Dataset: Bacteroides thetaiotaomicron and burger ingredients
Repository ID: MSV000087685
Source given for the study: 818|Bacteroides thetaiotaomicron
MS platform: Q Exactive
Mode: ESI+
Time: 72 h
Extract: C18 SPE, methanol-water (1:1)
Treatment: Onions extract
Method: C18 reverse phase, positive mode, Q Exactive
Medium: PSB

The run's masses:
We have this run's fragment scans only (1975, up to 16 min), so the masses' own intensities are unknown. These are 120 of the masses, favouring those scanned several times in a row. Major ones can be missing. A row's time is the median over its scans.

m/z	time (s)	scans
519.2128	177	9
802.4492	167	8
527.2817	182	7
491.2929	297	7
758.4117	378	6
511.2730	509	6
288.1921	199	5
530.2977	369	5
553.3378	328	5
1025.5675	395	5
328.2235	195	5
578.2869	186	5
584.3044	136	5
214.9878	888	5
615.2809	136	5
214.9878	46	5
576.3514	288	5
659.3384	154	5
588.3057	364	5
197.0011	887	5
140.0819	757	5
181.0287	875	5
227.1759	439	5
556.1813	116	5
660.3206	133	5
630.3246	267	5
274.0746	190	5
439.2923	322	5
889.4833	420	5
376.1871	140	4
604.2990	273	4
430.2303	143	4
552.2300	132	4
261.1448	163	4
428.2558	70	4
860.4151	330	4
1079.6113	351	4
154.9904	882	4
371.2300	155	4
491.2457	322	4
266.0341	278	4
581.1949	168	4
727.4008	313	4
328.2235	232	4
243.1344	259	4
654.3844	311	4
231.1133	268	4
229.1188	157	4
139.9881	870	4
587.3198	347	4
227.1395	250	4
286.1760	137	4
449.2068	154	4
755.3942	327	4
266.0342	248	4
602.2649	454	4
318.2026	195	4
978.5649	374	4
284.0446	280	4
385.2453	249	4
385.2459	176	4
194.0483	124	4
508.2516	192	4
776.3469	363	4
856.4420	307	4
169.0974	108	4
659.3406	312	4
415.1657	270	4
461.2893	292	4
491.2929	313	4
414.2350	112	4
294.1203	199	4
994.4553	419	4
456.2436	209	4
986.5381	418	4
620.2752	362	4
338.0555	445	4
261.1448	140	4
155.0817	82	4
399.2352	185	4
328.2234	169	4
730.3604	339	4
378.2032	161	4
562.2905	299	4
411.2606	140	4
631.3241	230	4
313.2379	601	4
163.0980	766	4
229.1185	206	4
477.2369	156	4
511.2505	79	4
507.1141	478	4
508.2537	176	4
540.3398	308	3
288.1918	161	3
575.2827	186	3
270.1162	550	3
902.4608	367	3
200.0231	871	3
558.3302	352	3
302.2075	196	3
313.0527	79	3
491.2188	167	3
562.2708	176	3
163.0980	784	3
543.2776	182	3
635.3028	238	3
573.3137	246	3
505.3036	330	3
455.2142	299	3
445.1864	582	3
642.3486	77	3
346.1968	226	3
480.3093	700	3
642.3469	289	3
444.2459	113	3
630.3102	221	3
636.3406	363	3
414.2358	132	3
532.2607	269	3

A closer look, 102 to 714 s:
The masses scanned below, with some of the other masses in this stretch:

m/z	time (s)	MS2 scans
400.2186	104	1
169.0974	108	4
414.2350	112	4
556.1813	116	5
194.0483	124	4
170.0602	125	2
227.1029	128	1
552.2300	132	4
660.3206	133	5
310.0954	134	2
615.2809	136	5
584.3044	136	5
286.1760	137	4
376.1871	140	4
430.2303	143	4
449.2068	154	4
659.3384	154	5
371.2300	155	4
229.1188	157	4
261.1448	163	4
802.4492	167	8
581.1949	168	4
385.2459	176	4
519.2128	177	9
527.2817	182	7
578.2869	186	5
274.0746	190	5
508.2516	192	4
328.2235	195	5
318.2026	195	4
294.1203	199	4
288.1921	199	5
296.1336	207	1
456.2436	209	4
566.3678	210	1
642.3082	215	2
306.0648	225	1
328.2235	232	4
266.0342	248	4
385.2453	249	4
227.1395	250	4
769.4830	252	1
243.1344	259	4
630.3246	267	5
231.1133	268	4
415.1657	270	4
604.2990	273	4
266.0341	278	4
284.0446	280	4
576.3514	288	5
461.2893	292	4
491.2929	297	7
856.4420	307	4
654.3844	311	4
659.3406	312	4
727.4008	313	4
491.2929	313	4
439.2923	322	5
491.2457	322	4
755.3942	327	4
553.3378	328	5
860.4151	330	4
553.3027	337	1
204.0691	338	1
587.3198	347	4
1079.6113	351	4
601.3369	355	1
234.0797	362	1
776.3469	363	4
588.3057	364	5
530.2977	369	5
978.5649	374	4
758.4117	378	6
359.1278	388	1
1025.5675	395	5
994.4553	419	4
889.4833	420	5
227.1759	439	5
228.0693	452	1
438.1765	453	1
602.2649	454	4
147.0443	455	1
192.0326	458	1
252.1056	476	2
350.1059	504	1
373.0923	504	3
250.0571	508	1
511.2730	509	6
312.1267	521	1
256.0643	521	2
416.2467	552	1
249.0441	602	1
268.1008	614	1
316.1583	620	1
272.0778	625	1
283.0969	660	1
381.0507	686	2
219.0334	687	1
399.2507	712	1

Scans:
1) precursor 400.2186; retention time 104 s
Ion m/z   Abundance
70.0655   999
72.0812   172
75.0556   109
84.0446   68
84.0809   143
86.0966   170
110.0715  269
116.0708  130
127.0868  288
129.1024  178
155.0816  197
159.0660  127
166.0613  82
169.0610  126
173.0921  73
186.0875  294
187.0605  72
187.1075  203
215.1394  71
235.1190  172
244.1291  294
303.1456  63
Likely formula C17H29N5O6 ([M+H]+, ion C17H30N5O6+).
Structure candidates for C17H29N5O6 [M+H]+, most likely first: CC(NC(=O)C1CCCN1C(=O)CNC(=O)C(NC(=O)CN)C(C)C)C(=O)O (in silico) 0.15 | something else 0.85
Annotated peaks: 70.0655 = C4H8N+ | 72.0812 = C4H10N+ | 75.0556 = C2H7N2O+ | 84.0446 = C4H6NO+ | 84.0809 = C5H10N+ | 86.0966 = C5H12N+ | 110.0715 = C5H8N3+ | 116.0708 = C5H10NO2+ | 127.0868 = C6H11N2O+ | 129.1024 = C6H13N2O+ | 155.0816 = C7H11N2O2+ | 166.0613 = C7H8N3O2+ | 169.0610 = C7H9N2O3+ | 173.0921 = C7H13N2O3+ | 186.0875 = C7H12N3O3+ | 187.0605 = C8H11O5+ | 187.1075 = C8H15N2O3+ | 215.1394 = C10H19N2O3+ | 235.1190 = C11H15N4O2+ | 244.1291 = C10H18N3O4+ | 303.1456 = C15H19N4O3+

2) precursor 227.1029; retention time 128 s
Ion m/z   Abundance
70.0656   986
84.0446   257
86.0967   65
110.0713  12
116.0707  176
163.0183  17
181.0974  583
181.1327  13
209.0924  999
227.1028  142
The ion is C10H15N2O4+. Likely class: Carboxylic acids and derivatives. Possibly formed in the source.
Annotated peaks: 70.0656 = C4H8N+ | 84.0446 = C4H6NO+ | 86.0967 = C5H12N+ | 116.0707 = C5H10NO2+ | 181.0974 = C9H13N2O2+ (loss of CH2O2) | 209.0924 = C10H13N2O3+ (loss of H2O) | 227.1028 = C10H15N2O4+ precursor

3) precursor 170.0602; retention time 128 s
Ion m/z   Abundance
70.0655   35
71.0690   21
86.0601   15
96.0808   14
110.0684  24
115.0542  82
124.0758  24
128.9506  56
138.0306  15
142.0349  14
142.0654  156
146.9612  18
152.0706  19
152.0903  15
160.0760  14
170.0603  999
The ion is C11H8NO+. Possibly formed in the source.
Annotated peaks: 115.0542 = C9H7+ (loss of C2HNO) | 142.0654 = C10H8N+ (loss of CO) | 170.0603 = C11H8NO+ precursor

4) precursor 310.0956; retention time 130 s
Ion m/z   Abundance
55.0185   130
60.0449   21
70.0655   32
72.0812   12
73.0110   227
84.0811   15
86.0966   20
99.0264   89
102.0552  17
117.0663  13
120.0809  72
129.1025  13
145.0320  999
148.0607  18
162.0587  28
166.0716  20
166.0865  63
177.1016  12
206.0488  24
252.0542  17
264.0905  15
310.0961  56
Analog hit: a known compound | C=CCSCC(NCC(O)C(O)C(O)C(O)C(=O)O)C(=O)O | [M+H]+ | delta -30.0106 | -CH2O. 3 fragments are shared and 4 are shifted. Ion C11H20NO7S+, neutral C11H19NO7S. The scaffold is a hypothesis.
Annotated peaks: 73.0110 = C3H5S+ | 102.0552 = C4H8NO2+ | 145.0320 = C6H9O2S+ | 148.0607 = C5H10NO4+ | 166.0716 = C5H12NO5+ | 252.0542 = C8H14NO6S+ (loss of C3H6O) | 264.0905 = C10H18NO5S+ (loss of CH2O2) | 310.0961 = C11H20NO7S+ precursor

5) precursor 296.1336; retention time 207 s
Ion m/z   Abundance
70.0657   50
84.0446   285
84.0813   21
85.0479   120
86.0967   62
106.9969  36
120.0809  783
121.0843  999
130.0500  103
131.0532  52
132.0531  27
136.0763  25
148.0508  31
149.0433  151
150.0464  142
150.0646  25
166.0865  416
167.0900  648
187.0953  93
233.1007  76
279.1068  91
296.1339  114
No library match. No confident formula. Precursor loses C5H7NO3 to 167.0900. Small ions: 130.0500 C5H8NO3+, 86.0967 C5H12N+, 84.0446 C4H6NO+. Commonly read as 84.0446 (glutamate or glutamine fragment), though other structures fit.

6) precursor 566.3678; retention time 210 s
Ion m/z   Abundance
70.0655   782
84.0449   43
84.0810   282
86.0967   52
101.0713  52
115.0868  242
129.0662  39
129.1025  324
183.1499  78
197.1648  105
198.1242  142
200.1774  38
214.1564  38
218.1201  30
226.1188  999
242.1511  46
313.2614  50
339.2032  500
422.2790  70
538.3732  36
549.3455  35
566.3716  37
Likely formula C27H47N7O6 ([M+H]+, ion C27H48N7O6+). Likely class: Carboxylic acids and derivatives.
Annotated peaks: 70.0655 = C4H8N+ | 84.0449 = C4H6NO+ | 84.0810 = C5H10N+ | 86.0967 = C5H12N+ | 101.0713 = C4H9N2O+ | 115.0868 = C5H11N2O+ | 129.1025 = C6H13N2O+ | 183.1499 = C10H19N2O+ | 197.1648 = C11H21N2O+ | 198.1242 = C9H16N3O2+ | 226.1188 = C10H16N3O3+ | 242.1511 = C11H20N3O3+ | 339.2032 = C16H27N4O4+ | 566.3716 = C27H48N7O6+ precursor

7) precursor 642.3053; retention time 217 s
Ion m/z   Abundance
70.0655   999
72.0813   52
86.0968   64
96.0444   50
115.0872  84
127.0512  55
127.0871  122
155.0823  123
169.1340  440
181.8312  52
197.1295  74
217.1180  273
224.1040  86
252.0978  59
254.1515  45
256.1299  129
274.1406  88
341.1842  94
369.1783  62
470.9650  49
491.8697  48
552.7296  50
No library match. No confident formula. Small ions: 169.1340 C9H17N2O+, 127.0871 C6H11N2O+, 115.0872 C5H11N2O+, 86.0968 C5H12N+, 72.0813 C4H10N+, 70.0655 C4H8N+. Commonly read as 70.0655 (proline immonium), though other structures fit.

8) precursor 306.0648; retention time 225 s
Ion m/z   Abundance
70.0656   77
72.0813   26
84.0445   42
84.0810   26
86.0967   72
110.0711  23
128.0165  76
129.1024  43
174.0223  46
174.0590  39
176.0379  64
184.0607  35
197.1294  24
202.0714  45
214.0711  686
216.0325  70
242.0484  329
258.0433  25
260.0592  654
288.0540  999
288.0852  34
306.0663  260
Ion formula probably C11H16NO7S+. Likely class: Carboxylic acids and derivatives.
Annotated peaks: 70.0656 = C4H8N+ | 84.0445 = C4H6NO+ | 86.0967 = C5H12N+ | 128.0165 = C5H6NOS+ | 174.0223 = C6H8NO3S+ | 176.0379 = C6H10NO3S+ | 202.0714 = C8H12NO5+ | 214.0711 = C9H12NO5+ (loss of C2H4O2S) | 216.0325 = C8H10NO4S+ (loss of C3H6O3) | 242.0484 = C10H12NO4S+ (loss of CH2O2 + H2O) | 260.0592 = C10H14NO5S+ (loss of CH2O2) | 288.0540 = C11H14NO6S+ (loss of H2O) | 306.0663 = C11H16NO7S+ precursor

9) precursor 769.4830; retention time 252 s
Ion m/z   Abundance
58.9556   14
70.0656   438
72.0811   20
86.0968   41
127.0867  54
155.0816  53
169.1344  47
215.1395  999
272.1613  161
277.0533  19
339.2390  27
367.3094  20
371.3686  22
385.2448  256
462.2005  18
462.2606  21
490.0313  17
The ion is C36H65N8O10+.
Structure candidates for C18H32N4O5 [2M+H]+, most likely first: CC(C)CC(N)C(=O)NCC(=O)N1CCCC1C(=O)NC(C(=O)O)C(C)C (in silico) 0.11 | CCC(C)C(N)C(=O)NCC(=O)N1CCCC1C(=O)NC(C(=O)O)C(C)C (in silico) 0.09 | something else 0.80
Annotated peaks: 70.0656 = C4H8N+ | 86.0968 = C5H12N+ | 127.0867 = C6H11N2O+ | 155.0816 = C7H11N2O2+ | 169.1344 = C9H17N2O+ | 215.1395 = C10H19N2O3+

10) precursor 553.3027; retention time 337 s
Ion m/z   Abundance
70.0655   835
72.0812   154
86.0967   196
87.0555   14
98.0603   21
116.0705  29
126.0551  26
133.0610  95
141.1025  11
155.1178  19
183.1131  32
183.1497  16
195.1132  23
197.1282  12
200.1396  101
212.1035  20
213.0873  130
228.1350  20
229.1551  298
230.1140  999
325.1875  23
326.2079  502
The ion is C30H41N4O6+. Likely class: Carboxylic acids and derivatives. This ion alone may not settle the call.
Annotated peaks: 70.0655 = C4H8N+ | 72.0812 = C4H10N+ | 86.0967 = C5H12N+ | 133.0610 = C4H9N2O3+ | 200.1396 = C9H18N3O2+ | 213.0873 = C9H13N2O4+ | 229.1551 = C11H21N2O3+ | 230.1140 = C9H16N3O4+ | 326.2079 = C16H28N3O4+

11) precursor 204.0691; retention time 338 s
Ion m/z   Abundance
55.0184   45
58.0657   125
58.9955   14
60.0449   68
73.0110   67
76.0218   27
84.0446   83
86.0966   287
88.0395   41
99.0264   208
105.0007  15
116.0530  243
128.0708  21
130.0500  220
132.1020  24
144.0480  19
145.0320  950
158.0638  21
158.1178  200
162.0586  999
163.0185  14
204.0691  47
The ion is C8H14NO3S+. Likely class: Carboxylic acids and derivatives.
Annotated peaks: 55.0184 = C3H3O+ | 58.0657 = C3H8N+ | 60.0449 = C2H6NO+ | 73.0110 = C3H5S+ | 84.0446 = C4H6NO+ | 86.0966 = C5H12N+ | 88.0395 = C3H6NO2+ | 99.0264 = C5H7S+ | 116.0530 = C5H10NS+ (loss of C3H4O3) | 130.0500 = C5H8NO3+ (loss of C3H6S) | 145.0320 = C6H9O2S+ (loss of C2H5NO) | 162.0586 = C6H12NO2S+ (loss of C2H2O) | 204.0691 = C8H14NO3S+ precursor

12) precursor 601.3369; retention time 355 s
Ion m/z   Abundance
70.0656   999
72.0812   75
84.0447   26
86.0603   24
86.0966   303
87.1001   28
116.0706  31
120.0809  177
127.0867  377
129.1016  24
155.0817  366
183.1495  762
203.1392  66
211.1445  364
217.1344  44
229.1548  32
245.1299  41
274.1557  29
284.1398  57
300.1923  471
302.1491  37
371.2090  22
The ion is C30H45N6O7+.
Annotated peaks: 70.0656 = C4H8N+ | 72.0812 = C4H10N+ | 86.0966 = C5H12N+ | 120.0809 = C8H10N+ | 127.0867 = C6H11N2O+ | 155.0817 = C7H11N2O2+ | 183.1495 = C10H19N2O+ | 203.1392 = C9H19N2O3+ | 211.1445 = C11H19N2O2+ | 217.1344 = C13H17N2O+ | 284.1398 = C16H18N3O2+ | 300.1923 = C14H26N3O4+

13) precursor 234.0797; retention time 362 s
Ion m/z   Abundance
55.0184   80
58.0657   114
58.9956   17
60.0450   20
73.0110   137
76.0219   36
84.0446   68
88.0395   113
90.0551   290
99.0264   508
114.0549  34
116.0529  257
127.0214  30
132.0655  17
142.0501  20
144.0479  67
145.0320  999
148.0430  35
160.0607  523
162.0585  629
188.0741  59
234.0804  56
Likely formula C9H15NO4S ([M+H]+, ion C9H16NO4S+). Likely class: Carboxylic acids and derivatives.
Structure candidates for C9H15NO4S [M+H]+, most likely first: C=CCSCC(NC(=O)C(C)O)C(=O)O (in silico) 0.15 | something else 0.85
Annotated peaks: 55.0184 = C3H3O+ | 58.0657 = C3H8N+ | 73.0110 = C3H5S+ | 84.0446 = C4H6NO+ | 88.0395 = C3H6NO2+ | 90.0551 = C3H8NO2+ | 99.0264 = C5H7S+ | 116.0529 = C5H10NS+ | 144.0479 = C6H10NOS+ (loss of C3H6O3) | 145.0320 = C6H9O2S+ (loss of C3H7NO2) | 160.0607 = C6H10NO4+ (loss of C3H6S) | 162.0585 = C6H12NO2S+ (loss of C3H4O2) | 188.0741 = C8H14NO2S+ (loss of CH2O2) | 234.0804 = C9H16NO4S+ precursor

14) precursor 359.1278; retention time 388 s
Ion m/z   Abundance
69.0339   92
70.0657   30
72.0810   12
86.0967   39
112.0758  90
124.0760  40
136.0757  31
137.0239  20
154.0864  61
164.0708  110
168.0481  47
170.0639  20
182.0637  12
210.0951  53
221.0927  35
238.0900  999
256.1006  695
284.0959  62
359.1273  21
Likely formula C15H22N2O6S ([M+H]+, ion C15H23N2O6S+). Likely class: Carboxylic acids and derivatives.
Annotated peaks: 69.0339 = C4H5O+ | 112.0758 = C6H10NO+ | 154.0864 = C8H12NO2+ | 164.0708 = C9H10NO2+ | 168.0481 = C8H10NOS+ | 210.0951 = C11H16NOS+ | 238.0900 = C12H16NO2S+ | 256.1006 = C12H18NO3S+ | 284.0959 = C13H18NO4S+ (loss of C2H5NO2) | 359.1273 = C15H23N2O6S+ precursor

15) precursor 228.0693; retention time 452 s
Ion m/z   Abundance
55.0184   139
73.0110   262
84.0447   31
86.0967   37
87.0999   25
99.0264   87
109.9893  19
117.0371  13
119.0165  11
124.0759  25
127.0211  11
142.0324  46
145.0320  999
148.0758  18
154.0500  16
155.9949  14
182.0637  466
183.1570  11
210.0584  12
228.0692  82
The ion is C10H14NO3S+.
Structure candidates for C10H13NO3S [M+H]+, most likely first: C=CCSCC(NC(=O)C#CC)C(=O)O (in silico) 0.13 | something else 0.87
Annotated peaks: 55.0184 = C3H3O+ | 73.0110 = C3H5S+ | 99.0264 = C5H7S+ | 142.0324 = C6H8NOS+ (loss of C4H6O2) | 145.0320 = C6H9O2S+ (loss of C4H5NO) | 182.0637 = C9H12NOS+ (loss of CH2O2) | 228.0692 = C10H14NO3S+ precursor

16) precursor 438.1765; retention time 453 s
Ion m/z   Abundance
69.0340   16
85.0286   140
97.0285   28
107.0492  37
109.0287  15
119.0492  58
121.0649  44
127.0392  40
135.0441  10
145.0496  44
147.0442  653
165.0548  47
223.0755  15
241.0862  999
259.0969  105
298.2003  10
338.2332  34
Likely formula C21H24O9 ([M+NH4]+, ion C21H28NO9+). Likely class: Stilbenes.
Annotated peaks: 85.0286 = C4H5O2+ | 119.0492 = C8H7O+ | 121.0649 = C8H9O+ | 127.0392 = C6H7O3+ | 145.0496 = C6H9O4+ | 147.0442 = C9H7O2+ | 165.0548 = C9H9O3+ | 241.0862 = C15H13O3+ | 259.0969 = C15H15O4+

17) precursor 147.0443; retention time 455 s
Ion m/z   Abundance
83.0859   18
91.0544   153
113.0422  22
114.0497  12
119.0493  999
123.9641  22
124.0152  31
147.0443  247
The ion is C9H7O2+.
Annotated peaks: 91.0544 = C7H7+ (loss of C2O2) | 119.0493 = C8H7O+ (loss of CO) | 147.0443 = C9H7O2+ precursor

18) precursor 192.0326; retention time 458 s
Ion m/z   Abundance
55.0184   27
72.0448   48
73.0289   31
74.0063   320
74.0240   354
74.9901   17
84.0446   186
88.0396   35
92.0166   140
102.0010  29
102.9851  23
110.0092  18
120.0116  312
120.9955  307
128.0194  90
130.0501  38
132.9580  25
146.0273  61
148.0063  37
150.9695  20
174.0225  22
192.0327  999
The ion is C6H10NO4S+.
Annotated peaks: 55.0184 = C3H3O+ | 72.0448 = C3H6NO+ | 73.0289 = C3H5O2+ | 74.0063 = C2H4NS+ | 74.0240 = C2H4NO2+ | 74.9901 = C2H3OS+ | 84.0446 = C4H6NO+ | 88.0396 = C3H6NO2+ | 92.0166 = C2H6NOS+ | 102.0010 = C3H4NOS+ (loss of C3H6O3) | 102.9851 = C3H3O2S+ (loss of C3H7NO2) | 120.0116 = C3H6NO2S+ (loss of C3H4O2) | 120.9955 = C3H5O3S+ (loss of C3H5NO) | 130.0501 = C5H8NO3+ (loss of CH2OS) | 146.0273 = C5H8NO2S+ (loss of CH2O2) | 148.0063 = C4H6NO3S+ (loss of C2H4O) | 174.0225 = C6H8NO3S+ (loss of H2O) | 192.0327 = C6H10NO4S+ precursor

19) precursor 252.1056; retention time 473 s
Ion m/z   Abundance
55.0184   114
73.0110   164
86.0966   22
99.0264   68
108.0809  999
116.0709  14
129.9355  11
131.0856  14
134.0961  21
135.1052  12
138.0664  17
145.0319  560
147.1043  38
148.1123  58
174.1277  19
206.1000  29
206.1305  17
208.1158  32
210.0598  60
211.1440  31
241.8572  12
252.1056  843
The ion is C13H18NO2S+. Likely class: Carboxylic acids and derivatives.
Annotated peaks: 55.0184 = C3H3O+ | 73.0110 = C3H5S+ | 99.0264 = C5H7S+ | 108.0809 = C7H10N+ | 145.0319 = C6H9O2S+ | 148.1123 = C10H14N+ | 252.1056 = C13H18NO2S+ precursor

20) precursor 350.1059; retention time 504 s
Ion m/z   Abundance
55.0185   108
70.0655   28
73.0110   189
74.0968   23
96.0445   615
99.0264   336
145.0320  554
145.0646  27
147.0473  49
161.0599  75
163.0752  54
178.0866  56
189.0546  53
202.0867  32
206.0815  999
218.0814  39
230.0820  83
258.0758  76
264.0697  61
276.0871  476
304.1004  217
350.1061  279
Likely formula C17H19NO5S ([M+H]+, ion C17H20NO5S+).
Structure candidates for C17H19NO5S [M+H]+, most likely first: C=CCSCC(NCc1cc(=O)oc2c(C)c(O)ccc12)C(=O)O (in silico) 0.11 | something else 0.89
Annotated peaks: 55.0185 = C3H3O+ | 73.0110 = C3H5S+ | 96.0445 = C5H6NO+ | 99.0264 = C5H7S+ | 145.0320 = C6H9O2S+ | 147.0473 = C6H11O2S+ | 161.0599 = C10H9O2+ | 163.0752 = C10H11O2+ | 178.0866 = C10H12NO2+ | 189.0546 = C11H9O3+ | 206.0815 = C11H12NO3+ | 230.0820 = C13H12NO3+ | 258.0758 = C14H12NO4+ (loss of C3H8OS) | 264.0697 = C13H14NO3S+ (loss of C4H6O2) | 276.0871 = C14H14NO5+ (loss of C3H6S) | 304.1004 = C16H18NO3S+ (loss of CH2O2) | 350.1061 = C17H20NO5S+ precursor

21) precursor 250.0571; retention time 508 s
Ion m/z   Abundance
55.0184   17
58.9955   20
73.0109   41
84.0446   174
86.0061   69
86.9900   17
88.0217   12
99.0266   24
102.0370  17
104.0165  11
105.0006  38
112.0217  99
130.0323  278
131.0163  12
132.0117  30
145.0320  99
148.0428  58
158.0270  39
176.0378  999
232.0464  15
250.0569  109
Formula C9H15NO3S2 ([M+H]+), rings plus double bonds: 3. No structure assigned.
Annotated peaks: 73.0109 = C3H5S+ | 84.0446 = C4H6NO+ | 86.0061 = C3H4NS+ | 112.0217 = C5H6NS+ | 130.0323 = C5H8NOS+ | 145.0320 = C6H9O2S+ | 148.0428 = C5H10NO2S+ | 176.0378 = C6H10NO3S+ (loss of C3H6S) | 250.0569 = C9H16NO3S2+ precursor

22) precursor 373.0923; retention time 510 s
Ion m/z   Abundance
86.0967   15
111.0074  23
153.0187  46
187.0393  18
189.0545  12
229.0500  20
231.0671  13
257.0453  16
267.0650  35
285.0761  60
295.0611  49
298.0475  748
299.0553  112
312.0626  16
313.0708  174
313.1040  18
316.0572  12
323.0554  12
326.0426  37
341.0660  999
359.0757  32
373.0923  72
Likely formula C19H16O8 ([M+H]+, ion C19H17O8+).
Annotated peaks: 153.0187 = C7H5O4+ | 285.0761 = C16H13O5+ (loss of C3H4O3) | 295.0611 = C17H11O5+ (loss of C2H6O3) | 298.0475 = C16H10O6+• | 299.0553 = C16H11O6+ (loss of C3H6O2) | 313.0708 = C17H13O6+ (loss of C2H4O2) | 341.0660 = C18H13O7+ (loss of CH4O) | 373.0923 = C19H17O8+ precursor

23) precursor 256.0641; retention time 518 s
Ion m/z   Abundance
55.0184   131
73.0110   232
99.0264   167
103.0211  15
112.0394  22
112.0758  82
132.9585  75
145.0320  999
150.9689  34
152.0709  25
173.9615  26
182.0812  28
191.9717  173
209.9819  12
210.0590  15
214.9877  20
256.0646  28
Ion formula probably C11H14NO4S+.
Annotated peaks: 55.0184 = C3H3O+ | 73.0110 = C3H5S+ | 99.0264 = C5H7S+ | 112.0758 = C6H10NO+ | 132.9585 = C3HO4S+ | 145.0320 = C6H9O2S+ | 256.0646 = C11H14NO4S+ precursor

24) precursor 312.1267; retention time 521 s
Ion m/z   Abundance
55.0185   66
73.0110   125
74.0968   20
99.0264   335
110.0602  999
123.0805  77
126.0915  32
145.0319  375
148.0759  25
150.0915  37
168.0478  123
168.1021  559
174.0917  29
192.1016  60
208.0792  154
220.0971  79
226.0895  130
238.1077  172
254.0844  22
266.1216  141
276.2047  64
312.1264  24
Likely formula C15H21NO4S ([M+H]+, ion C15H22NO4S+). Likely class: Carboxylic acids and derivatives.
Annotated peaks: 55.0185 = C3H3O+ | 73.0110 = C3H5S+ | 99.0264 = C5H7S+ | 110.0602 = C6H8NO+ | 123.0805 = C8H11O+ | 145.0319 = C6H9O2S+ | 168.0478 = C8H10NOS+ | 168.1021 = C9H14NO2+ | 192.1016 = C11H14NO2+ | 208.0792 = C11H14NOS+ | 220.0971 = C12H14NO3+ (loss of C3H8OS) | 226.0895 = C11H16NO2S+ (loss of C4H6O2) | 238.1077 = C12H16NO4+ (loss of C3H6S) | 266.1216 = C14H20NO2S+ (loss of CH2O2) | 312.1264 = C15H22NO4S+ precursor

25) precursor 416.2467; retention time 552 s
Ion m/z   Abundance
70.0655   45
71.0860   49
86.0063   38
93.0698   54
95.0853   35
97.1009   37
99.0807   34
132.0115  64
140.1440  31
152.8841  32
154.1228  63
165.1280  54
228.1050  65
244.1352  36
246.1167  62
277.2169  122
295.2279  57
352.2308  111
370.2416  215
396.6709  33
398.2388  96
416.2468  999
Ion formula probably C21H38NO5S+.
Annotated peaks: 70.0655 = C4H8N+ | 71.0860 = C5H11+ | 86.0063 = C3H4NS+ | 93.0698 = C7H9+ | 95.0853 = C7H11+ | 97.1009 = C7H13+ | 99.0807 = C6H11O+ | 132.0115 = C4H6NO2S+ | 140.1440 = C9H18N+ | 154.1228 = C9H16NO+ | 165.1280 = C11H17O+ | 228.1050 = C11H18NO2S+ | 246.1167 = C11H20NO3S+ | 277.2169 = C18H29O2+ | 295.2279 = C18H31O3+ | 352.2308 = C20H34NO2S+ (loss of CH2O2 + H2O) | 370.2416 = C20H36NO3S+ (loss of CH2O2) | 416.2468 = C21H38NO5S+ precursor

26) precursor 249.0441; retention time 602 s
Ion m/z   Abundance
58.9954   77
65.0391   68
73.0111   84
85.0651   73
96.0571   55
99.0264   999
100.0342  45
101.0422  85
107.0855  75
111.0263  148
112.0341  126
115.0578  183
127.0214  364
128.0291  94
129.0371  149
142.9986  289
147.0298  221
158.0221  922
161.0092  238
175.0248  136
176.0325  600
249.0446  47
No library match. Ranked ion formulas (unconfirmed): C10H9N4O2S+, score 0.75. Top candidate: [M+H]+ of C10H8N4O2S. Assuming C10H9N4O2S+: assigned ions: 127.0214 C6H7OS+, 111.0263 C6H7S+, 73.0111 C3H5S+, 65.0391 C5H5+, 58.9954 C2H3S+.

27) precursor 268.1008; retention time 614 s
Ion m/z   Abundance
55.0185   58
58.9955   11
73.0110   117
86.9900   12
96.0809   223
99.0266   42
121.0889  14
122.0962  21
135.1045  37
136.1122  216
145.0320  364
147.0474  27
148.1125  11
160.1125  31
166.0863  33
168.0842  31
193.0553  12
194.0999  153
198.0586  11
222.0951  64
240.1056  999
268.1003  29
Best formula C13H17NO3S as [M+H]+; not identified further.
Annotated peaks: 55.0185 = C3H3O+ | 73.0110 = C3H5S+ | 96.0809 = C6H10N+ | 99.0266 = C5H7S+ | 136.1122 = C9H14N+ | 145.0320 = C6H9O2S+ | 194.0999 = C11H16NS+ (loss of C2H2O3) | 222.0951 = C12H16NOS+ (loss of CH2O2) | 240.1056 = C12H18NO2S+ (loss of CO) | 268.1003 = C13H18NO3S+ precursor

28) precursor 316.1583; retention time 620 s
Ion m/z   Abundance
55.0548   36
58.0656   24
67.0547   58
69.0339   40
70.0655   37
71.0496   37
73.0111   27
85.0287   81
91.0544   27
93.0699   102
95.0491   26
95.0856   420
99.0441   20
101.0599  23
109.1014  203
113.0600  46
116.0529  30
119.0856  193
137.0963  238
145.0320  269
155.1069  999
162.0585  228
Likely formula C15H25NO4S ([M+H]+, ion C15H26NO4S+). Likely class: Carboxylic acids and derivatives.
Structure candidates for C15H25NO4S [M+H]+, most likely first: C=CCSCC(NC(=O)CCC(=O)CCC(C)C)C(=O)O (in silico) 0.10 | something else 0.90
Annotated peaks: 67.0547 = C5H7+ | 69.0339 = C4H5O+ | 85.0287 = C4H5O2+ | 93.0699 = C7H9+ | 95.0856 = C7H11+ | 109.1014 = C8H13+ | 113.0600 = C6H9O2+ | 119.0856 = C9H11+ | 137.0963 = C9H13O+ | 145.0320 = C6H9O2S+ | 155.1069 = C9H15O2+ | 162.0585 = C6H12NO2S+

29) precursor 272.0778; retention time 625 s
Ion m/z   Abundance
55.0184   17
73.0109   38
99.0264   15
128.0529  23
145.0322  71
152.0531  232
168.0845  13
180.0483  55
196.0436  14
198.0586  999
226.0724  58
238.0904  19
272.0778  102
Likely formula C12H17NO2S2 ([M+H]+, ion C12H18NO2S2+).
Annotated peaks: 145.0322 = C6H9O2S+ | 152.0531 = C8H10NS+ | 180.0483 = C9H10NOS+ (loss of C3H8OS) | 198.0586 = C9H12NO2S+ (loss of C3H6S) | 226.0724 = C11H16NS2+ (loss of CH2O2) | 272.0778 = C12H18NO2S2+ precursor

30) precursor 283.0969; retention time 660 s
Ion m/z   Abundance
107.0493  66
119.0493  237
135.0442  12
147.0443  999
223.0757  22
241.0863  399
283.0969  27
The ion is C17H15O4+.
Annotated peaks: 107.0493 = C7H7O+ | 119.0493 = C8H7O+ | 147.0443 = C9H7O2+ | 241.0863 = C15H13O3+ (loss of C2H2O) | 283.0969 = C17H15O4+ precursor

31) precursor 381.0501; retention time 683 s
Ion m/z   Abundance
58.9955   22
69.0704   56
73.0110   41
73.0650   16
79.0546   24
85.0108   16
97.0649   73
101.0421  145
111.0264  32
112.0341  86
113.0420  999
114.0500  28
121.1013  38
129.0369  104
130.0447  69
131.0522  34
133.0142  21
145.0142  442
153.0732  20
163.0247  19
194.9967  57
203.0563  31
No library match. Ranked ion formulas (unconfirmed): C14H13N4O7S+, score 0.48. Small ions: 97.0649 C6H9O+, 69.0704 C5H9+.

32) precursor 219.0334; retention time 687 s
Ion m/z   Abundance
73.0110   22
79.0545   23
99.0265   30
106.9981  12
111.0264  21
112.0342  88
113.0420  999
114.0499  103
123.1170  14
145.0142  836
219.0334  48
The ion is C9H15S3+.
Structure candidates for C9H14S3 [M+H]+, most likely first: 2-[(prop-2-enyldisulfanyl)methyl]-3,4-dihydro-2H-thiopyran, C=CCSSCC1CCC=CS1 0.20 | 3-[(prop-2-enyldisulfanyl)methyl]-3,4-dihydro-2H-thiopyran, C=CCSSCC1CC=CSC1 0.04 | something else 0.76
Annotated peaks: 113.0420 = C6H9S+ | 145.0142 = C6H9S2+ (loss of C3H6S) | 219.0334 = C9H15S3+ precursor

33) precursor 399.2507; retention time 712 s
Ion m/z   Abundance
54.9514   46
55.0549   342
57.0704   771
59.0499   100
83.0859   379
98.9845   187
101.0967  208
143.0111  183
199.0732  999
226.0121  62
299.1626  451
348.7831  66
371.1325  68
The ion is C18H40O7P+. Likely class: Organic phosphoric acids and derivatives.
Annotated peaks: 55.0549 = C4H7+ | 57.0704 = C4H9+ | 59.0499 = C3H7O+ | 83.0859 = C6H11+ | 98.9845 = H4O4P+ | 101.0967 = C6H13O+ | 143.0111 = C2H8O5P+ | 199.0732 = C6H16O5P+ | 299.1626 = C12H28O6P+

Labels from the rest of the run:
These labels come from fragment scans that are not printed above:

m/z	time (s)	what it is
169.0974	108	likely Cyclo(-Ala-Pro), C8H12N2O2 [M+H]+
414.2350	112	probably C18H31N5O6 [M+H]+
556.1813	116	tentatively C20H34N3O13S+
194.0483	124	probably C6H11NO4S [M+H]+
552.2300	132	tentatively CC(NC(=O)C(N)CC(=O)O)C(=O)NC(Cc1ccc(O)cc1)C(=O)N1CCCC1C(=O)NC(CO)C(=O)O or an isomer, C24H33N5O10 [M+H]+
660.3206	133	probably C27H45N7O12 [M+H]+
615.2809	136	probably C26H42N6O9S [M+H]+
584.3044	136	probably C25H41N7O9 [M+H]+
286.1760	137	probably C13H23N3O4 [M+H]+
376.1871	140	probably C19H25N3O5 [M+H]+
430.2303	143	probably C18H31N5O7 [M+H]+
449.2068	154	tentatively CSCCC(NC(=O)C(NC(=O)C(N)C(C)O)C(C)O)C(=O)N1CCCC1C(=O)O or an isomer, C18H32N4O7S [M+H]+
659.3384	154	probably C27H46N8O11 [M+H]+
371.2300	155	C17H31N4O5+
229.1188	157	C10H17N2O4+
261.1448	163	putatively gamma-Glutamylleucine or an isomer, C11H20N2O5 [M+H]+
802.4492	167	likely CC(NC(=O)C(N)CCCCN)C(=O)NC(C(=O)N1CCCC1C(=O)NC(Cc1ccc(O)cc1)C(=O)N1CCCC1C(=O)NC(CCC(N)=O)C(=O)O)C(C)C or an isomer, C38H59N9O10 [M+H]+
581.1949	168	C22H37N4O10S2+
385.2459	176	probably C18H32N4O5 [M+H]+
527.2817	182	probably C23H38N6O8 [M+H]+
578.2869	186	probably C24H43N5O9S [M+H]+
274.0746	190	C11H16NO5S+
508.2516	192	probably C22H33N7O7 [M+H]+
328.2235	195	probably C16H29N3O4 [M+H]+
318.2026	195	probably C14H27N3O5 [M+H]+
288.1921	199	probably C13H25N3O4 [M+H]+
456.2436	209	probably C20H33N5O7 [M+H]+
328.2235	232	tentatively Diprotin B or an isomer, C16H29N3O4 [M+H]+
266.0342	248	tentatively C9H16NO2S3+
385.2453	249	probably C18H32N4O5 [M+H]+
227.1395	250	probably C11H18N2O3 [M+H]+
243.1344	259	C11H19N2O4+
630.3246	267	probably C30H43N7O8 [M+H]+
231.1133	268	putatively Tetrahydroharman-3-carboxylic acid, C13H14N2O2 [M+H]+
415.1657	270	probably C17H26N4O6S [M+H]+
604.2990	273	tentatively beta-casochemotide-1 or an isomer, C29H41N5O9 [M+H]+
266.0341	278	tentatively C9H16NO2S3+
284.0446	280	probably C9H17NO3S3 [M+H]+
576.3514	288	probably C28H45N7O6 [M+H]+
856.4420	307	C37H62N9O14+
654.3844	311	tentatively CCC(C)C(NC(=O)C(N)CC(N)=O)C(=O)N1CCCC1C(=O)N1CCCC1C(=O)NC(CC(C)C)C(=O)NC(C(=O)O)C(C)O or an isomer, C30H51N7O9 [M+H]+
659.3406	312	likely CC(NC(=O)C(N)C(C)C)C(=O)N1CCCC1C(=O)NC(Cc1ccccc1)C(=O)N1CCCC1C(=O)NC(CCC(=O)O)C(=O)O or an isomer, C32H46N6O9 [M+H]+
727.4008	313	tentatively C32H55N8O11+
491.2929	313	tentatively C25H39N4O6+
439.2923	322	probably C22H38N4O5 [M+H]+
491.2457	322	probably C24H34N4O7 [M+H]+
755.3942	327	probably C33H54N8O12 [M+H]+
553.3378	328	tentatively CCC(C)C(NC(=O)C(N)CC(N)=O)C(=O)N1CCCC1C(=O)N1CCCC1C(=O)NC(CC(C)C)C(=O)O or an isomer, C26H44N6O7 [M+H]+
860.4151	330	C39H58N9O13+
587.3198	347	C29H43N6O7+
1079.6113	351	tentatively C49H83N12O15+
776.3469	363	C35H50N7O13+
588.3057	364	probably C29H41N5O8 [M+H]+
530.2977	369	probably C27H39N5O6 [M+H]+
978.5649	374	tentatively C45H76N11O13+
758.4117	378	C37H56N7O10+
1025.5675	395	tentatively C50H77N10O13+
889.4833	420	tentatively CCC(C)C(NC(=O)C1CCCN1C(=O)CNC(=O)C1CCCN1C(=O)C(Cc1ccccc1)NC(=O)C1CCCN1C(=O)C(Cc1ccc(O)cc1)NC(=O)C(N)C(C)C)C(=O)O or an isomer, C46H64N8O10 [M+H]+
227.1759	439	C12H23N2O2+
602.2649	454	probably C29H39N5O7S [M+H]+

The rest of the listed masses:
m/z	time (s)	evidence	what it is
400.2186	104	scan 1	probably C17H29N5O6 [M+H]+
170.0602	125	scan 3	C11H8NO+
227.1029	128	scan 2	C10H15N2O4+
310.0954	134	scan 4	probably C11H19NO7S [M+H]+
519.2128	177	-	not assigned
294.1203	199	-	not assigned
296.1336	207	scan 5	not assigned
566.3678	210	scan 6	probably C27H47N7O6 [M+H]+
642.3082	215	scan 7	not assigned
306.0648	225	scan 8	tentatively C11H16NO7S+
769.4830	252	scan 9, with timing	probably [2M+H]+ of the molecule that gives 385.2453 (C18H32N4O5)
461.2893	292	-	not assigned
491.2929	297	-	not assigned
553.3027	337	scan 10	probably C30H41N4O6+
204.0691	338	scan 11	C8H14NO3S+
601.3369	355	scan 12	C30H45N6O7+
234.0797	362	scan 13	probably C9H15NO4S [M+H]+
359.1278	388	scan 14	probably C15H22N2O6S [M+H]+
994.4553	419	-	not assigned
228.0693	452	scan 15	C10H14NO3S+
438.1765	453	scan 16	probably C21H24O9 [M+NH4]+
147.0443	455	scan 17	C9H7O2+
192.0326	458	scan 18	C6H10NO4S+
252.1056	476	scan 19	C13H18NO2S+
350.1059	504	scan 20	probably C17H19NO5S [M+H]+
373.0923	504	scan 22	probably C19H16O8 [M+H]+
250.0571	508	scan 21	probably C9H15NO3S2 [M+H]+
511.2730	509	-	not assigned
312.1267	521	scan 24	probably C15H21NO4S [M+H]+
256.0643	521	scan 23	tentatively C11H14NO4S+
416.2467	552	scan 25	tentatively C21H38NO5S+
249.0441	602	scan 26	not assigned
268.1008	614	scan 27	probably C13H17NO3S [M+H]+
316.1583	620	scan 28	probably C15H25NO4S [M+H]+
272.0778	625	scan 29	probably C12H17NO2S2 [M+H]+
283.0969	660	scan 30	C17H15O4+
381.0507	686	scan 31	not assigned
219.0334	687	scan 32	C9H15S3+
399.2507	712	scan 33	C18H40O7P+

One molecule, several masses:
- At 249 s, 2 masses probably come from one molecule, C18H32N4O5: 385.2453 [M+H]+ and 769.4830 [2M+H]+.